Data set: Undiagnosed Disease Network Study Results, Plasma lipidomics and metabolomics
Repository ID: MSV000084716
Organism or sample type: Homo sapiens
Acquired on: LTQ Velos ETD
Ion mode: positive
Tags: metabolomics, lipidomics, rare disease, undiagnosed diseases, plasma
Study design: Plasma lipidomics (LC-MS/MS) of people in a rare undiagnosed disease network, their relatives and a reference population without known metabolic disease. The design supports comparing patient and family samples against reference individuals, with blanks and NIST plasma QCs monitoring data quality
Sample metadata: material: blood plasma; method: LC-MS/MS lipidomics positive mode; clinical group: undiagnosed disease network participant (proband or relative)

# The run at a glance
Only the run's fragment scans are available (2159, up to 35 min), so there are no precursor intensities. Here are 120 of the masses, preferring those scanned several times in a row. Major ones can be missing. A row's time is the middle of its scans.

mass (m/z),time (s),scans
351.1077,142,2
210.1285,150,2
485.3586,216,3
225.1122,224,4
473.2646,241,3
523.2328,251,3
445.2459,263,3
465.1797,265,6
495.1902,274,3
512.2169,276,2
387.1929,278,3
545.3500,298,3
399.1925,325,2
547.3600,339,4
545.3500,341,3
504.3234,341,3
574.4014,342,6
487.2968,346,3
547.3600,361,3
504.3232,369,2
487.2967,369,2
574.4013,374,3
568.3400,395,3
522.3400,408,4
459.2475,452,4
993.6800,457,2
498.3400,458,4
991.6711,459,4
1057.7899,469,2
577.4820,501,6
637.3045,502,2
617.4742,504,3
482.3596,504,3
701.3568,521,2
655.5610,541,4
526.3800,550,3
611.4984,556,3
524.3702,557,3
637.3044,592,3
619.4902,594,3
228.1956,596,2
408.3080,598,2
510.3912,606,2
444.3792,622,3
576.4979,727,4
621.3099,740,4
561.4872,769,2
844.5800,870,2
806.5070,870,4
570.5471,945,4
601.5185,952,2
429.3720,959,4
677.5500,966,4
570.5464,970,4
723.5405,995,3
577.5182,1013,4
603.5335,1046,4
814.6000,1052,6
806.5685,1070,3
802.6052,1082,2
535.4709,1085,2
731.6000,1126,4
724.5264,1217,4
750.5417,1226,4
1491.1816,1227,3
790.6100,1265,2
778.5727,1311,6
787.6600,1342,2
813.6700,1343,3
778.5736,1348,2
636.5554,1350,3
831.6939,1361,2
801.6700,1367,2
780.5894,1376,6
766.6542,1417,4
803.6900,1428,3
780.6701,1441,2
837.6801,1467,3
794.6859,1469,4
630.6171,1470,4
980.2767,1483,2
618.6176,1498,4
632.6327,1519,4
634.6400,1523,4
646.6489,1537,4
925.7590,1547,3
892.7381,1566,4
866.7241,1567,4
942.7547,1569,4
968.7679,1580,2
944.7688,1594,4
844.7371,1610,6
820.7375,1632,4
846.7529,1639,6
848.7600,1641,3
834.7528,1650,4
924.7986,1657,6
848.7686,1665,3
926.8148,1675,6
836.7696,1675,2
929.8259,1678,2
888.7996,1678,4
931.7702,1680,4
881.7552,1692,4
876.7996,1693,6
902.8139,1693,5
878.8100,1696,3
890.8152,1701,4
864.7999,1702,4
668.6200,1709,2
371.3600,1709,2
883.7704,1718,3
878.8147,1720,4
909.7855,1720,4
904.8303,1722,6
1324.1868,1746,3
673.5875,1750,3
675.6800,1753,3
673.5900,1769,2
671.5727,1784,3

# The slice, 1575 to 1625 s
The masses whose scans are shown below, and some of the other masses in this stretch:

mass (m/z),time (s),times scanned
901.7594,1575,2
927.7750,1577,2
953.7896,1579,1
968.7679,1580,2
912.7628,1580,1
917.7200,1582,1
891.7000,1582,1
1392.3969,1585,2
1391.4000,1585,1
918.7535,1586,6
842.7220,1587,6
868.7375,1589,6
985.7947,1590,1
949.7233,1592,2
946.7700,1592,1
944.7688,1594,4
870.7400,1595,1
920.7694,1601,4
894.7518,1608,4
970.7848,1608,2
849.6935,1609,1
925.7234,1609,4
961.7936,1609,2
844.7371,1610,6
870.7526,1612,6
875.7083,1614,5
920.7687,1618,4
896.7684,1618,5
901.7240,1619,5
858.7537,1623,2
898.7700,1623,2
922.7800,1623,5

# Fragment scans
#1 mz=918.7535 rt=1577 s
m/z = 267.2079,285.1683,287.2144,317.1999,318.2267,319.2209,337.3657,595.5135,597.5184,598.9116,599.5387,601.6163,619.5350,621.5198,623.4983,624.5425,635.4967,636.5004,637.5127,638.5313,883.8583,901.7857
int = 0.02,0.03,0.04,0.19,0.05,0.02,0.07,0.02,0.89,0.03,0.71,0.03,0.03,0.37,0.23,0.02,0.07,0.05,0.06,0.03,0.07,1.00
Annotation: Best ion formula, uncertain: C59H100NO6+.

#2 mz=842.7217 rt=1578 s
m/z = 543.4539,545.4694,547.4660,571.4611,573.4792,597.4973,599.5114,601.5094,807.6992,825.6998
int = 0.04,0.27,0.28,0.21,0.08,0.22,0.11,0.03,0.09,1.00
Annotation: The ion is C53H96NO6+.

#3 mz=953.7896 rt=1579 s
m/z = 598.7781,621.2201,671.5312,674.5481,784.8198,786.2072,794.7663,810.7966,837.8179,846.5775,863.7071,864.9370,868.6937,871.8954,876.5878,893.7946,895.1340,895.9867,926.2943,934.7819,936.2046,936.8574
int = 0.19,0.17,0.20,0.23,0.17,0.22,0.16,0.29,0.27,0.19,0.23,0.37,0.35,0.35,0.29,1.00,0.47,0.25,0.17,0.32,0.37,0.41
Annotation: Best ion formula, uncertain: C59H105N2O7+. This ion alone may not settle the call.

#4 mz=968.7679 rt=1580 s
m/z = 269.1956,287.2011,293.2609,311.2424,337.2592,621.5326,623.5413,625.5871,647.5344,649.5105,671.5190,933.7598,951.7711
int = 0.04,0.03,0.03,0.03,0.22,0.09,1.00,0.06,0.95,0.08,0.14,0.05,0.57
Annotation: Best ion formula, uncertain: C63H102NO6+.

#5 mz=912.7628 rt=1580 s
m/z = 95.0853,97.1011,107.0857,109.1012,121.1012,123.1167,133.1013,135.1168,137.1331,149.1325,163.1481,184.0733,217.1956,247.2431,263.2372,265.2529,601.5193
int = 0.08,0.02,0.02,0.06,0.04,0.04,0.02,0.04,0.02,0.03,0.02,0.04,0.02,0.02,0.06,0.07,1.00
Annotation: Best ion formula, uncertain: C57H102NO7+.
Annotated peaks: 601.5193 C39H69O4+; 265.2529 C18H33O+; 263.2372 C18H31O+; 135.1168 C10H15+; 123.1167 C9H15+; 121.1012 C9H13+; 109.1012 C8H13+; 95.0853 C7H11+

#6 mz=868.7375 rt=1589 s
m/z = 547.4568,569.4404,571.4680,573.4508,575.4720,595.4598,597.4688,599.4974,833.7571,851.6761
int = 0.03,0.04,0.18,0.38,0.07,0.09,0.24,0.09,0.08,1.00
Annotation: Best ion formula, uncertain: C55H98NO6+. Some main peaks are unassigned, so the spectrum may be mixed.

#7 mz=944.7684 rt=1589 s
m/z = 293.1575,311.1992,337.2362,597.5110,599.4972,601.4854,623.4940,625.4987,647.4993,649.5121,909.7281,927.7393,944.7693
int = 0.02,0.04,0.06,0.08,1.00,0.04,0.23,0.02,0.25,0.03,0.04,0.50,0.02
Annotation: Best ion formula, uncertain: C61H102NO6+. A better scan would help confirm this. Some main peaks are unassigned, so the spectrum may be mixed.

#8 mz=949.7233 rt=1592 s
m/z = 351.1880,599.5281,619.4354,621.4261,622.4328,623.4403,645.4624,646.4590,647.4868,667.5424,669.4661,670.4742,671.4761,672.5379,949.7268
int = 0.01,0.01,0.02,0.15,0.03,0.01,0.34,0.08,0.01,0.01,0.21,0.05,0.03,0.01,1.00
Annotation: Best ion formula, uncertain: C61H98NaO6+.
Annotated peaks: 949.7268 C61H98NaO6+ precursor; 645.4624 C44H62NaO2+; 621.4261 C41H58NaO3+

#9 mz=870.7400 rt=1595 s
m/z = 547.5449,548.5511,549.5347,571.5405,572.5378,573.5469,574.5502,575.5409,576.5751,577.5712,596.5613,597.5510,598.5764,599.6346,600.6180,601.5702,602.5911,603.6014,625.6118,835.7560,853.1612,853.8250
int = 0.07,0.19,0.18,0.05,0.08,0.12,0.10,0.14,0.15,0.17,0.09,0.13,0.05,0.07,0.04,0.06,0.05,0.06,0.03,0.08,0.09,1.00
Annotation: Best ion formula, uncertain: C55H98NO6+. The selected precursor is its M+2 isotope peak.

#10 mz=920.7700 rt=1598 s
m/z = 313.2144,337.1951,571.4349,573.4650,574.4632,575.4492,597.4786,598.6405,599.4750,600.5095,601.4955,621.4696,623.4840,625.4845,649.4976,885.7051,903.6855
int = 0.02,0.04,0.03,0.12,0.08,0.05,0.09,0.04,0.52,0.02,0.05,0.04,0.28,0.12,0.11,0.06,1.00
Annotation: Best ion formula, uncertain: C59H102NO6+. Some main peaks are unassigned, so the spectrum may be mixed.

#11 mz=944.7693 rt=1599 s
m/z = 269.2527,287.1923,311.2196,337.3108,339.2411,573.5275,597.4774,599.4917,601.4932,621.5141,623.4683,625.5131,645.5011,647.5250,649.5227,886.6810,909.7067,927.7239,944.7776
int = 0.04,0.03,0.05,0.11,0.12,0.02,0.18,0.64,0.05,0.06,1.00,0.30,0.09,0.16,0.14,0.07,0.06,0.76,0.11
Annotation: Best ion formula, uncertain: C61H102NO6+. Class: Glycerolipids.
Annotated peaks: 944.7776 C61H102NO6+ precursor; 647.5250 C40H71O6+; 623.4683 C40H63O5+; 599.4917 C38H65NO4+•; 339.2411 C19H33NO4+•; 337.3108 C22H41O2+

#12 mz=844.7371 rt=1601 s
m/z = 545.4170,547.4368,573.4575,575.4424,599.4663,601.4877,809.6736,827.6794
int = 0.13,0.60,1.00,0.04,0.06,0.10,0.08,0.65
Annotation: The ion is C53H98NO6+. A better scan would help confirm this. Some main peaks are unassigned, so the spectrum may be mixed.

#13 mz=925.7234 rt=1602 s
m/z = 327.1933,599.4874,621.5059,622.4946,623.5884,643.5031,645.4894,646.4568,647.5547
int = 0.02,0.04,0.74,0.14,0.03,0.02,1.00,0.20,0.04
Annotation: C59H98NaO6+; most likely C59H98O6 as [M+Na]+. No structure assigned. Class: Glycerolipids. A better scan would help confirm this.
Annotated peaks: 645.4894 C43H65O4+; 621.5059 C36H70NaO6+

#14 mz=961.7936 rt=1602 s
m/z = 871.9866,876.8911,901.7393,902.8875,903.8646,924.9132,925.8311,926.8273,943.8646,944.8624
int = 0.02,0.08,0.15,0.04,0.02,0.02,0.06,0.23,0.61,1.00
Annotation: Best ion formula, uncertain: C61H105N2O6+. This ion alone may not settle the call. Some main peaks are unassigned, so the spectrum may be mixed.

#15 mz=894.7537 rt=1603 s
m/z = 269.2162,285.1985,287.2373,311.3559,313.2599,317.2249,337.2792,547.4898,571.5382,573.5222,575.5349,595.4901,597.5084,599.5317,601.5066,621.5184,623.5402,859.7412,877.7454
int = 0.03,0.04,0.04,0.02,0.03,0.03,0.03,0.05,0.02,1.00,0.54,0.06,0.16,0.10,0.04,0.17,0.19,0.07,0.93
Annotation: Best ion formula, uncertain: C57H100NO6+.

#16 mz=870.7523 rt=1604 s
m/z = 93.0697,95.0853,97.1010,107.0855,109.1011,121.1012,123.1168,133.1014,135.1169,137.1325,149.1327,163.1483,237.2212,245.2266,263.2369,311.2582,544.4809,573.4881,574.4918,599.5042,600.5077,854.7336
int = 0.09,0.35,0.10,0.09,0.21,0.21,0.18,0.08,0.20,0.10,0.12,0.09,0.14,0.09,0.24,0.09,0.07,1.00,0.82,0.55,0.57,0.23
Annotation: [M+NH4]+ of TG 52:5, C55H96O6 (rule-based lipid annotation). Only the total of carbons and double bonds is known.
Annotated peaks: 854.7336 C55H98O6+•; 599.5042 C39H67O4+; 573.4881 C37H65O4+; 311.2582 C19H35O3+; 263.2369 C18H31O+; 245.2266 C18H29+; 237.2212 C16H29O+; 163.1483 C12H19+; 149.1327 C11H17+; 137.1325 C10H17+; 135.1169 C10H15+; 133.1014 C10H13+; 123.1168 C9H15+; 121.1012 C9H13+; 109.1011 C8H13+; 107.0855 C8H11+; 97.1010 C7H13+; 95.0853 C7H11+; 93.0697 C7H9+

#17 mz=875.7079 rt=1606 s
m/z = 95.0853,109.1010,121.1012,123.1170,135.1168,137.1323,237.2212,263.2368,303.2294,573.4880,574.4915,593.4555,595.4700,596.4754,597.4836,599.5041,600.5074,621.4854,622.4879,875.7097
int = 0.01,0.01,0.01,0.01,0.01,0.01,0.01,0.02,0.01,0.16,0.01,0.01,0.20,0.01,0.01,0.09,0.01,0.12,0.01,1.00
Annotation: Elutes with scan 16, and the two masses fit one molecule, C55H96O6, as [M+NH4]+ there and [M+Na]+ here. That would make the ion C55H96NaO6+.
Annotated peaks: 875.7097 C55H96NaO6+ precursor; 599.5041 C39H67O4+; 573.4880 C37H65O4+; 303.2294 C18H32NaO2+; 263.2368 C18H31O+; 237.2212 C16H29O+; 121.1012 C9H13+; 95.0853 C7H11+

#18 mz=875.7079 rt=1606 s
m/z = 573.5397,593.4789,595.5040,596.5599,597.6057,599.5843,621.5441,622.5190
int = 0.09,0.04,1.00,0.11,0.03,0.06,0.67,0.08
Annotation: Elutes with scan 16, and together they fit one molecule, C55H96O6, as [M+NH4]+ there and [M+Na]+ here. That would make the ion C55H96NaO6+.
Annotated peaks: 595.5040 C38H68NaO3+; 593.4789 C36H65O6+; 573.5397 C42H69+

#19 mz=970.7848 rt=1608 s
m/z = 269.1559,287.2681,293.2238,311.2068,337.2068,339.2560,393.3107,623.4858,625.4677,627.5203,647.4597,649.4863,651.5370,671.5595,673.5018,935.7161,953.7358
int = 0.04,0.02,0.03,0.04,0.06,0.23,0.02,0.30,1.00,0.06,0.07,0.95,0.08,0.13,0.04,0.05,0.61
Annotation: Best ion formula, uncertain: C63H104NO6+.

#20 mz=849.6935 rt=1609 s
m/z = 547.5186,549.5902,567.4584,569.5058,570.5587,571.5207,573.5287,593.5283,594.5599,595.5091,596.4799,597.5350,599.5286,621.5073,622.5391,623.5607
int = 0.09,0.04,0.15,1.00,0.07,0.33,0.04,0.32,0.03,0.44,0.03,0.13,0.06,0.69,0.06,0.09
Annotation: Best ion formula, uncertain: C53H94NaO6+.
Annotated peaks: 595.5091 C40H67O3+; 567.4584 C32H64NaO6+

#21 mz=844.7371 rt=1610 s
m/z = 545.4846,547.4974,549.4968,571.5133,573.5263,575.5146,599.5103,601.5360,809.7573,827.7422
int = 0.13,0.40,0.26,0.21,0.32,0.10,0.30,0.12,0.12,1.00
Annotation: The ion is C53H98NO6+. A better scan would help confirm this.

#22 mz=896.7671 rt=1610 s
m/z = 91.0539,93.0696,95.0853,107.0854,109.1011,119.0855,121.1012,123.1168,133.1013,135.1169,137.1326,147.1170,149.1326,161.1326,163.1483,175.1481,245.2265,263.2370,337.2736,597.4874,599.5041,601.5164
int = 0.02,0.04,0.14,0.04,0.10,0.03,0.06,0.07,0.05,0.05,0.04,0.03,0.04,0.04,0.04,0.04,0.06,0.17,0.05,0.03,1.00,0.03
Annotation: Level 3: TG 54:6 | C57H98O6 | [M+NH4]+. Only the total of carbons and double bonds is known.
Annotated peaks: 599.5041 C39H67O4+; 337.2736 C21H37O3+; 263.2370 C18H31O+; 245.2265 C18H29+; 175.1481 C13H19+; 163.1483 C12H19+; 161.1326 C12H17+; 137.1326 C10H17+; 135.1169 C10H15+; 133.1013 C10H13+; 123.1168 C9H15+; 121.1012 C9H13+; 109.1011 C8H13+; 95.0853 C7H11+; 93.0696 C7H9+

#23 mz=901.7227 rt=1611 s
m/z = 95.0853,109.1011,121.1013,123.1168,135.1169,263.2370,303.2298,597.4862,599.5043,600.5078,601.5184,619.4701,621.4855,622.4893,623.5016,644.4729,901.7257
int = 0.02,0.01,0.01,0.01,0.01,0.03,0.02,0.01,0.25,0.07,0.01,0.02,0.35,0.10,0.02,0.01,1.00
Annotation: Comes out with scan 22, and together they fit one molecule, C57H98O6, as [M+NH4]+ there and [M+Na]+ here. The ion is then C57H98NaO6+.
Annotated peaks: 901.7257 C57H98NaO6+ precursor; 599.5043 C39H67O4+; 303.2298 C18H32NaO2+; 263.2370 C18H31O+; 109.1011 C8H13+; 95.0853 C7H11+

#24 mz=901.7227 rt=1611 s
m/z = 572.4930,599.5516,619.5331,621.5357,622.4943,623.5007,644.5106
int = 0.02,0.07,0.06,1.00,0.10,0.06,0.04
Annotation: Comes out with scan 22, and together they fit one molecule, C57H98O6, as [M+NH4]+ there and [M+Na]+ here. The ion is then C57H98NaO6+.

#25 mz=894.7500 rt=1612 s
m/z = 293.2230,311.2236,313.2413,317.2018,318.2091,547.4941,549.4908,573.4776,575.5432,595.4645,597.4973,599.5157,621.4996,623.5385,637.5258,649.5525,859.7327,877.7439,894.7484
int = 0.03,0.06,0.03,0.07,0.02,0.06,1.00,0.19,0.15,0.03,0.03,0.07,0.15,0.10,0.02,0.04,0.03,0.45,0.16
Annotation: Best ion formula, uncertain: C57H100NO6+.
Annotated peaks: 894.7484 C57H100NO6+ precursor; 623.5385 C42H71O3+; 575.5432 C41H69N+•; 549.4908 C38H63NO+•; 547.4941 C32H67O6+

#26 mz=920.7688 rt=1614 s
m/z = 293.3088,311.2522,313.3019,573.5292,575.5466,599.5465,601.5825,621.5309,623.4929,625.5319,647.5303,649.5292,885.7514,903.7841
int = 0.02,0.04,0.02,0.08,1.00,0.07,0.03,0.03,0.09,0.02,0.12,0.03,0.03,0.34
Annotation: The ion is C59H102NO6+. A better scan would help confirm this.

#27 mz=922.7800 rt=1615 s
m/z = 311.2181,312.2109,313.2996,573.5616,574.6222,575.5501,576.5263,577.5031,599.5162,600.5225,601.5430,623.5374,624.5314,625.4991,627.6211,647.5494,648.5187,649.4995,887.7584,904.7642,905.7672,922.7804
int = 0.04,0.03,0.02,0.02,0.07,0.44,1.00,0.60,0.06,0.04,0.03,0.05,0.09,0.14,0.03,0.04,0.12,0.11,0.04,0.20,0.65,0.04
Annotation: Best ion formula, uncertain: C59H102NO6+. The selected precursor is its M+2 isotope peak.

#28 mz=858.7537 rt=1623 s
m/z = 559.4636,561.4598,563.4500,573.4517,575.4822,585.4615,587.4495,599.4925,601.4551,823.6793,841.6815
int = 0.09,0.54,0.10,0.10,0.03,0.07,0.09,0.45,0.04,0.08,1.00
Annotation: Best ion formula, uncertain: C54H100NO6+. Some main peaks are unassigned, so the spectrum may be mixed.

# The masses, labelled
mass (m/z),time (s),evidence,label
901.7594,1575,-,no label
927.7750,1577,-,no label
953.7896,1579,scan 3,tentatively C59H105N2O7+
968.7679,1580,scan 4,tentatively C63H102NO6+
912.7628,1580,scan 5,tentatively C57H102NO7+
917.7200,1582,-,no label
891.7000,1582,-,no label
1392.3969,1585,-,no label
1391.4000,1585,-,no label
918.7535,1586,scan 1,tentatively C59H100NO6+
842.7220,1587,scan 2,probably C53H96NO6+
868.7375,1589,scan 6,tentatively C55H98NO6+ (the spectrum may be mixed)
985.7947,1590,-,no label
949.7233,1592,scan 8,tentatively C61H98NaO6+
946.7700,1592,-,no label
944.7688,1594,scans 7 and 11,tentatively C61H102NO6+ (the spectrum may be mixed)
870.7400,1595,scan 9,perhaps an isotope peak of C55H98NO6+
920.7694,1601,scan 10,tentatively C59H102NO6+ (the spectrum may be mixed)
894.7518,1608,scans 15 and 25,tentatively C57H100NO6+
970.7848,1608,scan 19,tentatively C63H104NO6+
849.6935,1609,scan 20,tentatively C53H94NaO6+
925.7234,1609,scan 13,probably C59H98O6 [M+Na]+
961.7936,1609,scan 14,tentatively C61H105N2O6+ (the spectrum may be mixed)
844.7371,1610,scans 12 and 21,probably C53H98NO6+ (the spectrum may be mixed)
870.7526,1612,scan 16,"TG 52:5, C55H96O6 [M+NH4]+"
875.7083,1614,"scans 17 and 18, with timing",probably [M+Na]+ of the molecule that gives 870.7526 (TG 52:5)
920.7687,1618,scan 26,probably C59H102NO6+
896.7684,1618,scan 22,"TG 54:6, C57H98O6 [M+NH4]+"
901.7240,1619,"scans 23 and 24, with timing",probably [M+Na]+ of the molecule that gives 896.7684 (TG 54:6)
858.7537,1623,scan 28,tentatively C54H100NO6+ (the spectrum may be mixed)
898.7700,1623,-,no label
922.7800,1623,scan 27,perhaps an isotope peak of C59H102NO6+

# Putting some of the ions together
- At 1612 s, 2 masses probably come from one molecule, TG 52:5 (C55H96O6): 870.7526 [M+NH4]+ and 875.7083 [M+Na]+.
- At 1618 s, 2 masses probably come from one molecule, TG 54:6 (C57H98O6): 896.7684 [M+NH4]+ and 901.7240 [M+Na]+.